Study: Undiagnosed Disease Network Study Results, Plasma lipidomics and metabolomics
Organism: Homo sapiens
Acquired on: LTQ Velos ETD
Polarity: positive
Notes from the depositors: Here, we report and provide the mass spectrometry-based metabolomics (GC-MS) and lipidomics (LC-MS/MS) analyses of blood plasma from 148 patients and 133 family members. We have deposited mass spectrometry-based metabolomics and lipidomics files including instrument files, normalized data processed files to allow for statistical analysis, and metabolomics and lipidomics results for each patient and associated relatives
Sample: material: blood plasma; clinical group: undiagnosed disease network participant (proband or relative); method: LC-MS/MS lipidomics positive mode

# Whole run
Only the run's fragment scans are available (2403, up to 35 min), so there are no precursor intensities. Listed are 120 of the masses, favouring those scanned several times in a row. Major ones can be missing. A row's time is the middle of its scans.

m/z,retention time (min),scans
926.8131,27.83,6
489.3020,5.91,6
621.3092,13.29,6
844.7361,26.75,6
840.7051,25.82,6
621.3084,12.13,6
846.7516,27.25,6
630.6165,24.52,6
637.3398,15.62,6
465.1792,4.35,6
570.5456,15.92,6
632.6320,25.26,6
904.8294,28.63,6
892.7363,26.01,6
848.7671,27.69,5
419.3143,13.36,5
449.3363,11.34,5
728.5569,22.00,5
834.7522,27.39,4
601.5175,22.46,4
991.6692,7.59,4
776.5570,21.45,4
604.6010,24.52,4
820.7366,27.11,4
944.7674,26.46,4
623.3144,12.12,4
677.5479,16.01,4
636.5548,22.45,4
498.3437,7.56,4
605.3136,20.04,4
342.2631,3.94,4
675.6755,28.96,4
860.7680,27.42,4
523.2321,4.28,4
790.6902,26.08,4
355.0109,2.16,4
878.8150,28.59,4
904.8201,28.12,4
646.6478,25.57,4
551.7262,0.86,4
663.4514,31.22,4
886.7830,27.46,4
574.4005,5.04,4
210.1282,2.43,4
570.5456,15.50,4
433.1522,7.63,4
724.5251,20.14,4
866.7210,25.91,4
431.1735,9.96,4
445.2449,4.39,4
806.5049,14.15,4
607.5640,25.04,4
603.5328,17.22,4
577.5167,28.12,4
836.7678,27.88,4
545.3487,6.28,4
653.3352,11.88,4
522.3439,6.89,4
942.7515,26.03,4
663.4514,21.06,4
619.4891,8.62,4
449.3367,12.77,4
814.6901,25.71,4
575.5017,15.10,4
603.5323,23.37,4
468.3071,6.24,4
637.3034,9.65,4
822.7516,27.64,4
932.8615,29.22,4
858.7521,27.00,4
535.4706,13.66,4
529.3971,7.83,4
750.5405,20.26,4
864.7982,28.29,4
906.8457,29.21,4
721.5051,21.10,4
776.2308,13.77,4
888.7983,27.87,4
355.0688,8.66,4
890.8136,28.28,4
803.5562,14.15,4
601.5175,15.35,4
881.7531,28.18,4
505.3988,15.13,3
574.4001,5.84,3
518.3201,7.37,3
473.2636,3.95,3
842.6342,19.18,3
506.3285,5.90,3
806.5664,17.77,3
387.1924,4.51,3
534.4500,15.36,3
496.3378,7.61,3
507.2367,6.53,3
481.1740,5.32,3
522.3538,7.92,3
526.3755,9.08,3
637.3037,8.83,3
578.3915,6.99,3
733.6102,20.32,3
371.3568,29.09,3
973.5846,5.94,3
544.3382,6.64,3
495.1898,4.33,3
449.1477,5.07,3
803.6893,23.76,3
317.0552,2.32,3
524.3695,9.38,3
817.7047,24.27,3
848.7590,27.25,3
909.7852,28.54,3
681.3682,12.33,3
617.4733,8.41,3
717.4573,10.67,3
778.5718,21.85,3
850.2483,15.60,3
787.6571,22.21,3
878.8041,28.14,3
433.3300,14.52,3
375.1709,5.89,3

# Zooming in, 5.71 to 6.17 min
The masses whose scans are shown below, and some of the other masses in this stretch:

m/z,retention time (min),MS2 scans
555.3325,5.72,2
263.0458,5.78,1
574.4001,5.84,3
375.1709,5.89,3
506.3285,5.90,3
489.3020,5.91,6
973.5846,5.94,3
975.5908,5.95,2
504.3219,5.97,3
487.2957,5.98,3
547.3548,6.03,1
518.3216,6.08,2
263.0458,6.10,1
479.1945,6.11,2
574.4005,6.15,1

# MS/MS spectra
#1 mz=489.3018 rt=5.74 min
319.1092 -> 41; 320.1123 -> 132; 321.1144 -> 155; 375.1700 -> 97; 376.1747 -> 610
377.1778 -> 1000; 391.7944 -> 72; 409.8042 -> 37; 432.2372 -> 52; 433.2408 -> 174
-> Best ion formula, uncertain: C29H44O4P+. What was isolated is the M+2 isotope of that ion.

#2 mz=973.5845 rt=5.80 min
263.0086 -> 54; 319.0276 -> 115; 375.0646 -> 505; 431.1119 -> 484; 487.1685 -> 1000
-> Best ion formula, uncertain: C58H87O8P2+. A better scan would help confirm this. Confidence 0.82.
Fragment ions: 487.1685 = C36H23O2+; 319.0276 = C15H13O4P2+; 263.0086 = C5H13O8P2+

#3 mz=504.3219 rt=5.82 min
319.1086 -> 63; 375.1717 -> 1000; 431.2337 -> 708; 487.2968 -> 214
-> Best ion formula, uncertain: C29H47NO4P+. Confidence 0.59.
Fragment ions: 487.2968 = C29H44O4P+ (NH3 lost); 431.2337 = C25H36O4P+ (C4H11N lost); 375.1717 = C21H28O4P+; 319.1086 = C17H20O4P+
Ranked candidates for C29H43O4P [M+NH4]+: CC(C)(C)c1cc2c(c(C(C)(C)C)c1)OP(=O)(O)Oc1c(cc(C(C)(C)C)cc1C(C)(C)C)C2 47%; other 53%

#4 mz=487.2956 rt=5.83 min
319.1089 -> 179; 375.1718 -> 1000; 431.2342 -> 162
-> Tentatively CC(C)(C)c1cc2c(c(C(C)(C)C)c1)OP(=O)(O)Oc1c(cc(C(C)(C)C)cc1C(C)(C)C)C2 (C29H43O4P, [M+H]+). Confidence 0.54.
Fragment ions: 431.2342 = C25H36O4P+ (C4H8 lost); 375.1718 = C21H28O4P+; 319.1089 = C17H20O4P+
Ranked candidates for C29H43O4P [M+H]+: CC(C)(C)c1cc2c(c(C(C)(C)C)c1)OP(=O)(O)Oc1c(cc(C(C)(C)C)cc1C(C)(C)C)C2 54%; CC(C)(C)c1ccc2c(C(C)(C)C)c1Cc1c(C(C)(C)C)ccc(c1C(C)(C)C)OP(=O)(O)O2 4%; COP1(=O)Oc2c(cc(C(C)(C)C)cc2C(C)(C)C)-c2cc(C(C)(C)C)cc(C(C)(C)C)c2O1 4%; CC(C)(C)c1cc2c(c(C(C)(C)C)c1)Cc1c(cc(C(C)(C)C)cc1C(C)(C)C)OP(=O)(O)O2 4%; other 34%

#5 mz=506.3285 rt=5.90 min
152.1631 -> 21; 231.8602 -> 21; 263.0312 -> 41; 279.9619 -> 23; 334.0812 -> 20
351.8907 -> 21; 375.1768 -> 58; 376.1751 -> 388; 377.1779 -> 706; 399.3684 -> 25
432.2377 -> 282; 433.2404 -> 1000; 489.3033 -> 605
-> Losses from the precursor: NH3 to 489.3033. Candidate ion formulas, none certain: C23H49NNaO9+ 0.17.

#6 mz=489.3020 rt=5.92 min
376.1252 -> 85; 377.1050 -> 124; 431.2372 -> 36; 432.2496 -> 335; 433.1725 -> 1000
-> Best ion formula, uncertain: C29H44O4P+. What was isolated is the M+2 isotope of that ion.

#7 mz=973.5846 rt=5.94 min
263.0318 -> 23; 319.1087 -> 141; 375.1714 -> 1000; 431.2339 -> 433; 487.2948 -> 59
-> Best ion formula, uncertain: C58H87O8P2+. Confidence 0.83.
Fragment ions: 431.2339 = C25H36O4P+; 375.1714 = C21H28O4P+; 319.1087 = C17H20O4P+

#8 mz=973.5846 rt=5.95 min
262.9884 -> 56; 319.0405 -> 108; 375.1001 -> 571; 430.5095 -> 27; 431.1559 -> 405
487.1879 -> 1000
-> Best ion formula, uncertain: C58H87O8P2+. A better scan would help confirm this.

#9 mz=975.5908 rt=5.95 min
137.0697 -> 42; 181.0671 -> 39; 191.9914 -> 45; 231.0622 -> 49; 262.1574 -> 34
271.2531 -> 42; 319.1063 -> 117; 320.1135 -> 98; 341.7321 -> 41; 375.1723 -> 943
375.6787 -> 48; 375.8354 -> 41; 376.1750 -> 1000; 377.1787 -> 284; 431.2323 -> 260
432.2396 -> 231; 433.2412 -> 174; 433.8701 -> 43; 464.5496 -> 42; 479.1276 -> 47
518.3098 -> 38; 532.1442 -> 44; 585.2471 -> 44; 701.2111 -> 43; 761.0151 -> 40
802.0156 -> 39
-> Best ion formula, uncertain: C58H87O8P2+. What was isolated is the M+2 isotope of that ion. Confidence 0.77.

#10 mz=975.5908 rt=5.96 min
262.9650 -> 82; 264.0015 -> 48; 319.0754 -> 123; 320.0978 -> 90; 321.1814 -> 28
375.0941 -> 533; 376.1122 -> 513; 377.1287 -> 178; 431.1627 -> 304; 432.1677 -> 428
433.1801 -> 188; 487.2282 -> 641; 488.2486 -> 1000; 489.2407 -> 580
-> Best ion formula, uncertain: C58H87O8P2+. What was isolated is the M+2 isotope of that ion. Confidence 0.74.

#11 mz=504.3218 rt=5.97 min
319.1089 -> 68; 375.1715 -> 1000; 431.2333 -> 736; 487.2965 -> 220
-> Best ion formula, uncertain: C29H47NO4P+. Confidence 0.59.
Fragment ions: 487.2965 = C29H44O4P+ (NH3 lost); 431.2333 = C25H36O4P+ (C4H11N lost); 375.1715 = C21H28O4P+; 319.1089 = C17H20O4P+
Ranked candidates for C29H43O4P [M+NH4]+: CC(C)(C)c1cc2c(c(C(C)(C)C)c1)OP(=O)(O)Oc1c(cc(C(C)(C)C)cc1C(C)(C)C)C2 47%; other 53%

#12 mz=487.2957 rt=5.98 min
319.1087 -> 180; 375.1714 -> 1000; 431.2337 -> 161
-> Tentatively CC(C)(C)c1cc2c(c(C(C)(C)C)c1)OP(=O)(O)Oc1c(cc(C(C)(C)C)cc1C(C)(C)C)C2 (C29H43O4P, [M+H]+). Confidence 0.54.
Fragment ions: 431.2337 = C25H36O4P+ (C4H8 lost); 375.1714 = C21H28O4P+; 319.1087 = C17H20O4P+
Ranked candidates for C29H43O4P [M+H]+: CC(C)(C)c1cc2c(c(C(C)(C)C)c1)OP(=O)(O)Oc1c(cc(C(C)(C)C)cc1C(C)(C)C)C2 54%; CC(C)(C)c1ccc2c(C(C)(C)C)c1Cc1c(C(C)(C)C)ccc(c1C(C)(C)C)OP(=O)(O)O2 4%; COP1(=O)Oc2c(cc(C(C)(C)C)cc2C(C)(C)C)-c2cc(C(C)(C)C)cc(C(C)(C)C)c2O1 4%; CC(C)(C)c1cc2c(c(C(C)(C)C)c1)Cc1c(cc(C(C)(C)C)cc1C(C)(C)C)OP(=O)(O)O2 4%; other 34%

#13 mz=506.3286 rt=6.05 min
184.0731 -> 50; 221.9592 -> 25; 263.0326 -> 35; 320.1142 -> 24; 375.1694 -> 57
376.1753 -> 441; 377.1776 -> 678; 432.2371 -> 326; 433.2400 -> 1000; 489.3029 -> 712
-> Losses from the precursor: NH3 to 489.3029. Candidate ion formulas, none certain: C29H48NO4S+ 0.55; C23H49NNaO9+ 0.45. Assuming C29H48NO4S+: peaks explained: 489.3029 C29H45O4S+, 433.2400 C25H37O4S+, 377.1776 C21H29O4S+.

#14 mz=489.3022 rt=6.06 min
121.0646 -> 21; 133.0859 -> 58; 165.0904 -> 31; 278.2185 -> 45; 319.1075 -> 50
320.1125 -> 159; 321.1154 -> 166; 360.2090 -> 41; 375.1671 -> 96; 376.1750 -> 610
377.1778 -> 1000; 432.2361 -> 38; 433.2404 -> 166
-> Losses from the precursor: C4H8 to 433.2404. By mass alone: 133.0859 C6H13O3+.

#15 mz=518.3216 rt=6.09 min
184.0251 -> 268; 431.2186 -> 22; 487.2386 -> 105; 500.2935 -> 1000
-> Ion formula C26H49NO7P+; adduct and structure open. A better scan would help confirm this.

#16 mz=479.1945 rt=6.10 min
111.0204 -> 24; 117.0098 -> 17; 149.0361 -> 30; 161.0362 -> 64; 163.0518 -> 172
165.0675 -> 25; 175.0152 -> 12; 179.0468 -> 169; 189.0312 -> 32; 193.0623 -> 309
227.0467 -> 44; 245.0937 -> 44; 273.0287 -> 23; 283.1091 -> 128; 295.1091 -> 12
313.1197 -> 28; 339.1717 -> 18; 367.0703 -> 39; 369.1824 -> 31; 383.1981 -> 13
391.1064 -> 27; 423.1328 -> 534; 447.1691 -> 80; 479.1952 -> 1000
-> Best ion formula, uncertain: C21H37O8P2+. Confidence 0.58.
Fragment ions: 479.1952 = precursor; 447.1691 = C20H33O7P2+ (CH4O lost); 423.1328 = C17H29O8P2+ (C4H8 lost); 391.1064 = C16H25O7P2+ (C5H12O lost); 369.1824 = C19H30O5P+; 367.0703 = C13H21O8P2+; 313.1197 = C15H22O5P+; 283.1091 = C14H20O4P+; 273.0287 = C7H15O7P2+; 245.0937 = C11H18O4P+; 227.0467 = C10H12O4P+; 193.0623 = C7H14O4P+; 189.0312 = C7H10O4P+; 179.0468 = C6H12O4P+; 165.0675 = C6H14O3P+; 163.0518 = C6H12O3P+; 161.0362 = C6H10O3P+; 149.0361 = C5H10O3P+; 111.0204 = C2H8O3P+

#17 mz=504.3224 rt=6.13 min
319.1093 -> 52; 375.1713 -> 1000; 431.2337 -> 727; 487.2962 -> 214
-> Best ion formula, uncertain: C29H47NO4P+. Confidence 0.59.
Fragment ions: 487.2962 = C29H44O4P+ (NH3 lost); 431.2337 = C25H36O4P+ (C4H11N lost); 375.1713 = C21H28O4P+; 319.1093 = C17H20O4P+
Ranked candidates for C29H43O4P [M+NH4]+: CC(C)(C)c1cc2c(c(C(C)(C)C)c1)OP(=O)(O)Oc1c(cc(C(C)(C)C)cc1C(C)(C)C)C2 47%; other 53%

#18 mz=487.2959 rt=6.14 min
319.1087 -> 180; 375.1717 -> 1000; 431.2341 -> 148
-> Tentatively CC(C)(C)c1cc2c(c(C(C)(C)C)c1)OP(=O)(O)Oc1c(cc(C(C)(C)C)cc1C(C)(C)C)C2 (C29H43O4P, [M+H]+). Confidence 0.53.
Fragment ions: 431.2341 = C25H36O4P+ (C4H8 lost); 375.1717 = C21H28O4P+; 319.1087 = C17H20O4P+
Ranked candidates for C29H43O4P [M+H]+: CC(C)(C)c1cc2c(c(C(C)(C)C)c1)OP(=O)(O)Oc1c(cc(C(C)(C)C)cc1C(C)(C)C)C2 53%; CC(C)(C)c1ccc2c(C(C)(C)C)c1Cc1c(C(C)(C)C)ccc(c1C(C)(C)C)OP(=O)(O)O2 4%; COP1(=O)Oc2c(cc(C(C)(C)C)cc2C(C)(C)C)-c2cc(C(C)(C)C)cc(C(C)(C)C)c2O1 4%; CC(C)(C)c1cc2c(c(C(C)(C)C)c1)Cc1c(cc(C(C)(C)C)cc1C(C)(C)C)OP(=O)(O)O2 4%; other 35%

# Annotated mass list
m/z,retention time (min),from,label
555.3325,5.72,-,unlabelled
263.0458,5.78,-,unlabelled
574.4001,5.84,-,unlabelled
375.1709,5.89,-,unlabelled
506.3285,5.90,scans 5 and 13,unlabelled
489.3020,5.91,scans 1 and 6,perhaps an isotope peak of C29H44O4P+
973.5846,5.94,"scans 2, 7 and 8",tentatively C58H87O8P2+
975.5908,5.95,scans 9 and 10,perhaps an isotope peak of C58H87O8P2+
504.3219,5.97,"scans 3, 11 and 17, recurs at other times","tentatively C29H47NO4P+ (perhaps background, or a peak's tail)"
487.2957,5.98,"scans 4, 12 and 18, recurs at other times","tentatively CC(C)(C)c1cc2c(c(C(C)(C)C)c1)OP(=O)(O)Oc1c(cc(C(C)(C)C)cc1C(C)(C)C)C2, C29H43O4P [M+H]+, usually a lab contaminant (perhaps background, or a peak's tail)"
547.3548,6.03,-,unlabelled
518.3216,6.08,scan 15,probably C26H49NO7P+
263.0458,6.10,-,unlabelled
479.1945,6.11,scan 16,tentatively C21H37O8P2+
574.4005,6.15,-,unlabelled